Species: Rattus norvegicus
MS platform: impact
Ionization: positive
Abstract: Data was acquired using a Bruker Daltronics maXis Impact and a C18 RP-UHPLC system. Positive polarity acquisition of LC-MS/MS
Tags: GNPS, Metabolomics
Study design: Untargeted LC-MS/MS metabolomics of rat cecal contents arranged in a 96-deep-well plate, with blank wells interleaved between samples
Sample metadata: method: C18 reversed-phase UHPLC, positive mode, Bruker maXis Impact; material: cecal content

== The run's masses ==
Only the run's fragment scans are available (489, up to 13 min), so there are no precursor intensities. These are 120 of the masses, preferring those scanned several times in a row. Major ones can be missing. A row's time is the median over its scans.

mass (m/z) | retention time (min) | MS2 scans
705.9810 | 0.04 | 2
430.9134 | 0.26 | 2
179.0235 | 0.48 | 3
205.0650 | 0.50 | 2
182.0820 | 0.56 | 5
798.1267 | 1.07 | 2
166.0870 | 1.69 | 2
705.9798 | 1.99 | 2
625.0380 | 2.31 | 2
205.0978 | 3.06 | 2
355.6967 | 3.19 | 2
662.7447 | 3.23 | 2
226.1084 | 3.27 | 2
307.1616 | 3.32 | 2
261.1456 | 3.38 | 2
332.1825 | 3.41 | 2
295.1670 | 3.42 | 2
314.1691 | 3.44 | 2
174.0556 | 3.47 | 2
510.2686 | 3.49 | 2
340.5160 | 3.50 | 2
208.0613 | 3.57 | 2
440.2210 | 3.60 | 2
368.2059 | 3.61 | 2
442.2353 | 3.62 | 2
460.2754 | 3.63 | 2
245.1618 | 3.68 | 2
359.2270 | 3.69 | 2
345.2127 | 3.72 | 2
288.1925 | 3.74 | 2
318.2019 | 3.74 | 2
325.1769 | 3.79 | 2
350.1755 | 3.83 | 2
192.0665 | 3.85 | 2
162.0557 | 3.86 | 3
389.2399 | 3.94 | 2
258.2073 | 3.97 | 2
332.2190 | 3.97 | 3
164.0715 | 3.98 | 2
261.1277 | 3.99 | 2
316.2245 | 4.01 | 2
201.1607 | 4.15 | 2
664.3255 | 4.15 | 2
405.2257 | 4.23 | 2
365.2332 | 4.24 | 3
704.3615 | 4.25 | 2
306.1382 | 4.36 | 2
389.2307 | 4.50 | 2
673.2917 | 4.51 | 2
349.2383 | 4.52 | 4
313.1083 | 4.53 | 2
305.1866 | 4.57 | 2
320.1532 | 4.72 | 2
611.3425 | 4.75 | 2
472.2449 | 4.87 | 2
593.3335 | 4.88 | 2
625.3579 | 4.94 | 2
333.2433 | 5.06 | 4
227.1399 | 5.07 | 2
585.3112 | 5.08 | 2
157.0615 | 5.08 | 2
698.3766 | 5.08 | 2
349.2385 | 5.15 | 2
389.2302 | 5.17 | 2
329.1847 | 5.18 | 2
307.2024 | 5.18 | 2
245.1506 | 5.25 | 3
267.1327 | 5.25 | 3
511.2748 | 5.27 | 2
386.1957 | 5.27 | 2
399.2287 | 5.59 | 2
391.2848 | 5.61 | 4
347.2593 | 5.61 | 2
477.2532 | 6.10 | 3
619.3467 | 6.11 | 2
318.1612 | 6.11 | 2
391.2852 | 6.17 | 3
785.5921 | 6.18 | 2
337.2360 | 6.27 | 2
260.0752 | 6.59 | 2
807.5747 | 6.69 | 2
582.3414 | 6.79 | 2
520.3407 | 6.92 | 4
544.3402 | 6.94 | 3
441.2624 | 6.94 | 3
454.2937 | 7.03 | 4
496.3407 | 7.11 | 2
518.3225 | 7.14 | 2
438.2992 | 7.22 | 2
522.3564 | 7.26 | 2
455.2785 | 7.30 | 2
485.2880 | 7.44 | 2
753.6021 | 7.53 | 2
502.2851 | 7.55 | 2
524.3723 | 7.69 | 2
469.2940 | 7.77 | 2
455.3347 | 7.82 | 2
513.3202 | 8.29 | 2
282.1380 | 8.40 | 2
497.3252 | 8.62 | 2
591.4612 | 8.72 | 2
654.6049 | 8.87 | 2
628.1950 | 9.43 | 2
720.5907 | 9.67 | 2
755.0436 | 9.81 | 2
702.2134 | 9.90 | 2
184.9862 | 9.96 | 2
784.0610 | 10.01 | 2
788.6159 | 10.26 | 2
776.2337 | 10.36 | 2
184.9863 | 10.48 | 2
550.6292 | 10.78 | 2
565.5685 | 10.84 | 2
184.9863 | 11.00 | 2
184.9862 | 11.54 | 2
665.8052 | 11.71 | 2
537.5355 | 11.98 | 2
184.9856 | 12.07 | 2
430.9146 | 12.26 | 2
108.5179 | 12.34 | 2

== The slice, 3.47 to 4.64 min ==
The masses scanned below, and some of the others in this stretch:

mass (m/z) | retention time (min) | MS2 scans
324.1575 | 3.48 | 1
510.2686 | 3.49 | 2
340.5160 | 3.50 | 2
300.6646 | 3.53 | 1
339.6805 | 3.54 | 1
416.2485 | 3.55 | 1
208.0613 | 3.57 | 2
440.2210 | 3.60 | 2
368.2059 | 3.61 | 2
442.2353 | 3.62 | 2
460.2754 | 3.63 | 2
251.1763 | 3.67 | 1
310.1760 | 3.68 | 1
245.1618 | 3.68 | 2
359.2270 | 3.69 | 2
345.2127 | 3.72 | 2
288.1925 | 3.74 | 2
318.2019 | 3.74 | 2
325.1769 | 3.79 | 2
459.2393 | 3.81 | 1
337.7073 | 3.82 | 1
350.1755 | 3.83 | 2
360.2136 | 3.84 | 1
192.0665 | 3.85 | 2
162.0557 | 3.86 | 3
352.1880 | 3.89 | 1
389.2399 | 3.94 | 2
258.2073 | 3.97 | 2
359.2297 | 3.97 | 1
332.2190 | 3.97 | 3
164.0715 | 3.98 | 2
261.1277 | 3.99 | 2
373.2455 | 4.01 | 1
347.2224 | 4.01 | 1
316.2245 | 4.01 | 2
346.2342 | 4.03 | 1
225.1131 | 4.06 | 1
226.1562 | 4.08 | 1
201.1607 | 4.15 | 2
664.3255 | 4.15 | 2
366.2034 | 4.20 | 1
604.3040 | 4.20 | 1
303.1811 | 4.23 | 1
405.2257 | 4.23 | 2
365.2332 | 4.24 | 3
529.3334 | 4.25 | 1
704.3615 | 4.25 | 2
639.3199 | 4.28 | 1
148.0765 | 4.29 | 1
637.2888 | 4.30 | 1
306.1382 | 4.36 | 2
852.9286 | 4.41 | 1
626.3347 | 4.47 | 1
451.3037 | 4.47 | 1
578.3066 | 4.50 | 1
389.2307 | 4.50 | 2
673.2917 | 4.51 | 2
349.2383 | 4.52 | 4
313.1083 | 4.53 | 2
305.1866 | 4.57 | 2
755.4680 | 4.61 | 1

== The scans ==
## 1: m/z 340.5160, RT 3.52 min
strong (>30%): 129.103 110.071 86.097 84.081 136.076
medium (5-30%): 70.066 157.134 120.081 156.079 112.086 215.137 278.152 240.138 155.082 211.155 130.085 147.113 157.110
Small ions: 136.076 C8H10NO+, 129.103 C6H13N2O+, 120.081 C8H10N+, 112.086 C5H10N3+, 110.071 C5H8N3+, 86.097 C5H12N+, 84.081 C5H10N+, 70.066 C4H8N+. No confident formula. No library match.

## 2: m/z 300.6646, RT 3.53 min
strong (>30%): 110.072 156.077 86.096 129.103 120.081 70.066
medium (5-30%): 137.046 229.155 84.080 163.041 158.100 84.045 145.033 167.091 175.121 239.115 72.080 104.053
Small ions: 86.096 C5H12N+, 84.080 C5H10N+, 84.045 C4H6NO+, 72.080 C4H10N+. No confident formula. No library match.

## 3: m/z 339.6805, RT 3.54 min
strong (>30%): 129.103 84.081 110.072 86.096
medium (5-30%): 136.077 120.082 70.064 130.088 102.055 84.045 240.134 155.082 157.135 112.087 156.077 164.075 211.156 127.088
Small ions: 136.077 C8H10NO+, 129.103 C6H13N2O+, 127.088 C6H11N2O+, 120.082 C8H10N+, 112.087 C5H10N3+, 110.072 C5H8N3+, 102.055 C4H8NO2+, 86.096 C5H12N+, 84.081 C5H10N+, 84.045 C4H6NO+. No confident formula. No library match.

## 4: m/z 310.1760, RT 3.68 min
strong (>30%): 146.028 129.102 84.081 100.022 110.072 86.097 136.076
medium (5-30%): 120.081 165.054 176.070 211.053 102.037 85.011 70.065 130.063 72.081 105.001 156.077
Best ion formula, uncertain: C15H24N3O4+. The call may need more than this one scan. Estimated probability 0.66.
Structure candidates for C15H23N3O4 [M+H]+, most likely first:
Pro-Pro-Pro, O=C(O)C1CCCN1C(=O)C1CCCN1C(=O)C1CCCN1, p=41%
something else, p=59%
Peaks:
m/z 165.054 C7H7N3O2+•
m/z 156.077 C6H10N3O2+
m/z 136.076 C8H10NO+
m/z 129.102 C6H13N2O+
m/z 120.081 C8H10N+
m/z 110.072 C5H8N3+
m/z 86.097 C5H12N+
m/z 84.081 C5H10N+
m/z 72.081 C4H10N+
m/z 70.065 C4H8N+

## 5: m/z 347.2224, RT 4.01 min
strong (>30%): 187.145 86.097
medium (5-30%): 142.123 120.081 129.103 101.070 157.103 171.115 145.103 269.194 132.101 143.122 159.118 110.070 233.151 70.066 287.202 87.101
Losses from the precursor: C2H4O2 to 287.202. Small ions: 159.118 C12H15+, 142.123 C8H16NO+, 129.103 C6H13N2O+, 120.081 C8H10N+, 86.097 C5H12N+, 70.066 C4H8N+. No confident formula. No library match.

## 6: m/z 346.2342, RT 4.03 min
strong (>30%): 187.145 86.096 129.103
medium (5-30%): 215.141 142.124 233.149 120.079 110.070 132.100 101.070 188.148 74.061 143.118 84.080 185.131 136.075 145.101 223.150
C16H32N3O5+; most likely C16H31N3O5 as [M+H]+. No structure assigned. Estimated probability 0.91. Likely class: Polypeptides.
Structure candidates for C16H31N3O5 [M+H]+, most likely first:
Thr-Ile-Ile, CCC(C)C(NC(=O)C(NC(=O)C(N)C(C)O)C(C)CC)C(=O)O, p=18%
Thr-Leu-Ile, CCC(C)C(NC(=O)C(CC(C)C)NC(=O)C(N)C(C)O)C(=O)O, p=5%
Thr-Ile-Leu, CCC(C)C(NC(=O)C(N)C(C)O)C(=O)NC(CC(C)C)C(=O)O, p=4%
something else, p=73%
Peaks:
m/z 233.149 C10H21N2O4+
m/z 187.145 C9H19N2O2+
m/z 145.101 C11H13+
m/z 143.118 C7H15N2O+
m/z 142.124 C8H16NO+
m/z 129.103 C6H13N2O+
m/z 86.096 C5H12N+
m/z 74.061 C3H8NO+

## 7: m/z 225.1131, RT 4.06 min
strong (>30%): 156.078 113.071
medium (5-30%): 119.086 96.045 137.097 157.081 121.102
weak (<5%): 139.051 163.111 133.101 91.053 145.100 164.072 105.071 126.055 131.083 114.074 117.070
Composition C12H17O4+; not identified further. A better scan would help confirm this. Estimated probability 0.97.
Peaks:
m/z 137.097 C9H13O+ (loss of C3H4O3)
m/z 133.101 C10H13+ (loss of C2H4O4)
m/z 121.102 C9H13+
m/z 119.086 C9H11+

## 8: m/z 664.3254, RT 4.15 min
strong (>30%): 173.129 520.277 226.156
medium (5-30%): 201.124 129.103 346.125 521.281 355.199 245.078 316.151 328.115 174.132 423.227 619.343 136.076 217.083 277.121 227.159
Small ions: 136.076 C8H10NO+, 129.103 C6H13N2O+. No confident formula. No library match.

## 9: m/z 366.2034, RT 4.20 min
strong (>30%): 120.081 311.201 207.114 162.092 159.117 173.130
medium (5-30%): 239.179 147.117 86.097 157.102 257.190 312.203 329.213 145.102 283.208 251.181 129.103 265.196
Best ion formula, uncertain: C18H28N3O5+. The call may need more than this one scan. Estimated probability 0.69.
Structure candidates for C18H27N3O5 [M+H]+, most likely first:
Ser-Phe-Ile, CCC(C)C(NC(=O)C(Cc1ccccc1)NC(=O)C(N)CO)C(=O)O, p=6%
Ser-Phe-Leu, CC(C)CC(NC(=O)C(Cc1ccccc1)NC(=O)C(N)CO)C(=O)O, p=5%
something else, p=89%
Peaks:
m/z 257.190 C16H23N3+•
m/z 207.114 C11H15N2O2+
m/z 162.092 C10H12NO+
m/z 159.117 C12H15+
m/z 157.102 C12H13+
m/z 147.117 C11H15+
m/z 145.102 C11H13+
m/z 129.103 C6H13N2O+
m/z 120.081 C8H10N+
m/z 86.097 C5H12N+

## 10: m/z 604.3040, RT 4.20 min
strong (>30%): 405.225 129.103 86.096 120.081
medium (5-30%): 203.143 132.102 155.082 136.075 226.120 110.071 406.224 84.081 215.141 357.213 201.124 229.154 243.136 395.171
Small ions: 129.103 C6H13N2O+, 120.081 C8H10N+, 110.071 C5H8N3+, 86.096 C5H12N+, 84.081 C5H10N+. No confident formula. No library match.

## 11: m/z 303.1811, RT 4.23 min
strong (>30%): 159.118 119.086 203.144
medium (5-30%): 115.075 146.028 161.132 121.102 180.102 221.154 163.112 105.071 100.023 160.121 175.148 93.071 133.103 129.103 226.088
Best ion formula, uncertain: C15H27O6+. Estimated probability 0.75.
Peaks:
m/z 221.154 C14H21O2+
m/z 203.144 C14H19O+
m/z 175.148 C13H19+
m/z 163.112 C11H15O+
m/z 161.132 C12H17+
m/z 159.118 C12H15+
m/z 121.102 C9H13+
m/z 119.086 C9H11+
m/z 115.075 C6H11O2+
m/z 105.071 C8H9+
m/z 93.071 C7H9+

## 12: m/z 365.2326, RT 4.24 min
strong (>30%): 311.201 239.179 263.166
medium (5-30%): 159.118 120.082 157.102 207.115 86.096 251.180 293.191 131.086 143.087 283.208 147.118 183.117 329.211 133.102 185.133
Losses from the precursor: 2 H2O to 329.211, 3 H2O to 311.201. Small ions: 157.102 C12H13+, 147.118 C11H15+, 143.087 C11H11+, 131.086 C10H11+, 120.082 C8H10N+, 86.096 C5H12N+. No confident formula. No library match.

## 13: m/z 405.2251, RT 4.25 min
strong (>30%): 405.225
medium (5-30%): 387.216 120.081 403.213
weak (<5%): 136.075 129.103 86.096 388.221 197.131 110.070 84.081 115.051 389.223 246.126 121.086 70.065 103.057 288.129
Losses from the precursor: H2O to 387.216. Small ions: 129.103 C6H13N2O+, 120.081 C8H10N+, 115.051 C4H7N2O2+, 86.096 C5H12N+, 84.081 C5H10N+, 70.065 C4H8N+. Ranked ion formulas (unconfirmed): C19H29N6O4+ 0.19. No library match.

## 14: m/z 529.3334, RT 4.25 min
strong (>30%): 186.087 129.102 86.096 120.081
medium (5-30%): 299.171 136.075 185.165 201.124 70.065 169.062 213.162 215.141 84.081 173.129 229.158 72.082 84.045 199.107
Small ions: 173.129 C8H17N2O2+, 120.081 C8H10N+, 86.096 C5H12N+, 84.081 C5H10N+, 84.045 C4H6NO+, 72.082 C4H10N+, 70.065 C4H8N+. No confident formula. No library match.

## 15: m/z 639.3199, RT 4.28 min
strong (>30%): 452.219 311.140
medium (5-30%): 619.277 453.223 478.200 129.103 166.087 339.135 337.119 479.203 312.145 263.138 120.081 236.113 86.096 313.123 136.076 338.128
Small ions: 136.076 C8H10NO+, 129.103 C6H13N2O+, 120.081 C8H10N+, 86.096 C5H12N+. No confident formula. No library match.

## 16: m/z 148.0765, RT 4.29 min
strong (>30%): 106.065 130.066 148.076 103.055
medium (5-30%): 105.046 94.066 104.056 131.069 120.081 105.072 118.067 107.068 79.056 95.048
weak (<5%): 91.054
[M+H]+ of C9H9NO, probably O=C1CCc2ccccc2N1. Estimated probability 0.82. Likely class: Quinolines and derivatives.
Structure candidates for C9H9NO [M+H]+, most likely first:
O=C1CCc2ccccc2N1, p=82%
something else, p=18%
Peaks:
m/z 148.076 C9H10NO+ (precursor)
m/z 130.066 C9H8N+ (loss of H2O)
m/z 120.081 C8H10N+ (loss of CO)
m/z 106.065 C7H8N+ (loss of C2H2O)
m/z 103.055 C8H7+ (loss of CH3NO)
m/z 95.048 C6H7O+ (loss of C3H3N)
m/z 94.066 C6H8N+ (loss of C3H2O)
m/z 91.054 C7H7+ benzyl/tropylium

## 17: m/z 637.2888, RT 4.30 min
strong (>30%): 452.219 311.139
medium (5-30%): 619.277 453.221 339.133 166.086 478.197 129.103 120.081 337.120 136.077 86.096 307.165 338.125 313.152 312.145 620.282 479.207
C33H41N4O9+; most likely C33H40N4O9 as [M+H]+. No structure assigned. Estimated probability 0.90.
Structure candidates for C33H40N4O9 [M+H]+, most likely first:
CC1=C(CCC(=O)O)C(=Cc2[nH]c(CC3NC(=O)C(C(O)CO)=C3C)c(C)c2CCC(=O)O)N=C1C=C1NC(=O)C(C)=C1CCO (in silico), p=6%
Cc1c(C=O)[nH]c(Cc2[nH]c3c(c2C)C(=O)C(C(=O)O)C3c2[nH]c(CC3NC(=O)C(CO)C3C)c(C)c2CCC(=O)O)c1CCO (in silico), p=4%
something else, p=90%
Peaks:
m/z 619.277 C33H39N4O8+ (loss of H2O)
m/z 479.207 C28H31O7+
m/z 478.197 C26H28N3O6+
m/z 452.219 C25H30N3O5+
m/z 339.133 C19H19N2O4+
m/z 338.125 C16H20NO7+
m/z 337.120 C19H17N2O4+
m/z 313.152 C13H21N4O5+
m/z 311.139 C18H19N2O3+
m/z 307.165 C16H23N2O4+
m/z 166.086 C9H12NO2+
m/z 136.077 C8H10NO+
m/z 129.103 C6H13N2O+
m/z 120.081 C8H10N+
m/z 86.096 C5H12N+

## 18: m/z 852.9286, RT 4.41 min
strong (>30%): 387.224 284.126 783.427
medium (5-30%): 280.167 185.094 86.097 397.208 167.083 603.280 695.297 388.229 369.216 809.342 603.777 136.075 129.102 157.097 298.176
Small ions: 86.097 C5H12N+. No confident formula. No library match.

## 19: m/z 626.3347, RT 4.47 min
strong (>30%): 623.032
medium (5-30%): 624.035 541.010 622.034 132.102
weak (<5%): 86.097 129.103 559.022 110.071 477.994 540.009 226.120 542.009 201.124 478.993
Best ion formula, uncertain: C31H44N7O7+. Much of the strong signal is not assigned to this ion.

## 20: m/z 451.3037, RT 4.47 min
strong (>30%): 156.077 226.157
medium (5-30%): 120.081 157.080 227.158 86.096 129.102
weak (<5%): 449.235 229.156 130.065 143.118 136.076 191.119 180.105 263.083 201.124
Small ions: 120.081 C8H10N+, 86.096 C5H12N+. No confident formula. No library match.

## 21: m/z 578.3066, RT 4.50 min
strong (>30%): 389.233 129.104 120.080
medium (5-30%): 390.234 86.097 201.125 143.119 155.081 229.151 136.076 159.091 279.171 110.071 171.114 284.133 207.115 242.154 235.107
Small ions: 143.119 C7H15N2O+, 110.071 C5H8N3+, 86.097 C5H12N+. No confident formula. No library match.

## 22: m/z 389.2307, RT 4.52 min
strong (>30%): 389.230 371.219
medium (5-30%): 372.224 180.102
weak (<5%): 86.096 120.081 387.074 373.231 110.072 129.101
[M+Na]+ of C21H34O5, probably Arbaprostil, CCCCCC(C)(O)C=CC1C(O)CC(=O)C1CC=CCCCC(=O)O. Estimated probability 0.74. Likely class: Fatty Acyls.
Structure candidates for C21H34O5 [M+Na]+, most likely first:
Arbaprostil, CCCCCC(C)(O)C=CC1C(O)CC(=O)C1CC=CCCCC(=O)O, p=74%
something else, p=26%
Peaks:
m/z 389.230 C21H34NaO5+ (precursor)
m/z 371.219 C21H32NaO4+ (loss of H2O)

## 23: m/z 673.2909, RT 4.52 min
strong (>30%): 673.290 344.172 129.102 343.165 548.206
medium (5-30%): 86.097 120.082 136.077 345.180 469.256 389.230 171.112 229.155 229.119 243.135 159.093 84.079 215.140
Small ions: 120.082 C8H10N+, 86.097 C5H12N+. No confident formula. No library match.

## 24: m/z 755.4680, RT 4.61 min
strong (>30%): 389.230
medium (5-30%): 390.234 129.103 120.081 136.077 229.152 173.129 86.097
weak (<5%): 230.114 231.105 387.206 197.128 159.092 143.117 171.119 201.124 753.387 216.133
Small ions: 136.077 C8H10NO+, 129.103 C6H13N2O+, 120.081 C8H10N+, 86.097 C5H12N+. No confident formula. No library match.

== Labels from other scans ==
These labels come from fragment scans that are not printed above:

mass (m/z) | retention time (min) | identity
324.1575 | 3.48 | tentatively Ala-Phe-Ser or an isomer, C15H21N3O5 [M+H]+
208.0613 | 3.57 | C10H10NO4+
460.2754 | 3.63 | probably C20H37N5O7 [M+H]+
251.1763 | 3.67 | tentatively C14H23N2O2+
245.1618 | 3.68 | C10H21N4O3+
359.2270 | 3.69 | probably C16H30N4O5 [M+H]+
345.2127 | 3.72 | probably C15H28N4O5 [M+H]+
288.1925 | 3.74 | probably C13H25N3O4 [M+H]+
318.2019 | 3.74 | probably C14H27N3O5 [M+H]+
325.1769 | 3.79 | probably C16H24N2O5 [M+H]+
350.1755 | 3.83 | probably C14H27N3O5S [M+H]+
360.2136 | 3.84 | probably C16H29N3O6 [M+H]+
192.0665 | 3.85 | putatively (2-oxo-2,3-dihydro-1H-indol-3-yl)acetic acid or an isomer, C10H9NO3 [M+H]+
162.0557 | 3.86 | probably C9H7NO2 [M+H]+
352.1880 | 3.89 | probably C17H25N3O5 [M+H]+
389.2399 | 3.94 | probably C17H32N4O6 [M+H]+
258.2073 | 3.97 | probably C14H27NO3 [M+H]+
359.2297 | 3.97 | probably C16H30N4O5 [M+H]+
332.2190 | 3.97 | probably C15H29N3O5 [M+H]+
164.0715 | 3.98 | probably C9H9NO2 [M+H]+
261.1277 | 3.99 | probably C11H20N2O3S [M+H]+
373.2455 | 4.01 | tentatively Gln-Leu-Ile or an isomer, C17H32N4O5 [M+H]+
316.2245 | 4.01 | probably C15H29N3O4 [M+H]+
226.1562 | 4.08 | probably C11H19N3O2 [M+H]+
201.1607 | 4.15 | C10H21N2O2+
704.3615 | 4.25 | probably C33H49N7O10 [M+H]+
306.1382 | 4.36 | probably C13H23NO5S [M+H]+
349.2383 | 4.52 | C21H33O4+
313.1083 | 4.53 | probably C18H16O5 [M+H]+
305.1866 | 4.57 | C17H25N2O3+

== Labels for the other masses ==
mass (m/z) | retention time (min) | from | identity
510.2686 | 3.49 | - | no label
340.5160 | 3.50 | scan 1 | no label
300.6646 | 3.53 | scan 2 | no label
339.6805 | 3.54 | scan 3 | no label
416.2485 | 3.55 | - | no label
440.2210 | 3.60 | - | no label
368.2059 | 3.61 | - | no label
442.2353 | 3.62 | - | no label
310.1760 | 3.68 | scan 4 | tentatively C15H24N3O4+
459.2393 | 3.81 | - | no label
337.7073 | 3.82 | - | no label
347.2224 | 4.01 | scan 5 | no label
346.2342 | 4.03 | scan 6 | probably C16H31N3O5 [M+H]+
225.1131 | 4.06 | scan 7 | probably C12H17O4+
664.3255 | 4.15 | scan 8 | no label
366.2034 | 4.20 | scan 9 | tentatively C18H28N3O5+
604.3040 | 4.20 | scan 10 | no label
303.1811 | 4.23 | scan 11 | tentatively C15H27O6+
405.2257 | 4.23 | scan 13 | no label
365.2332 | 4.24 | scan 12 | no label
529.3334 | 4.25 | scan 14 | no label
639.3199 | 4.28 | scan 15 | no label
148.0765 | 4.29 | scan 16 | likely O=C1CCc2ccccc2N1, C9H9NO [M+H]+
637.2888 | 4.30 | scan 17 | probably C33H40N4O9 [M+H]+
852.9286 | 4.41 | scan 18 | no label
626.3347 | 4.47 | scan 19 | tentatively C31H44N7O7+ (the spectrum may be mixed)
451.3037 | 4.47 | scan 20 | no label
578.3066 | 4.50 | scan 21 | no label
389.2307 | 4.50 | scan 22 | likely Arbaprostil, C21H34O5 [M+Na]+
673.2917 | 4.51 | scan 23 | no label
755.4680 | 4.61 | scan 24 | no label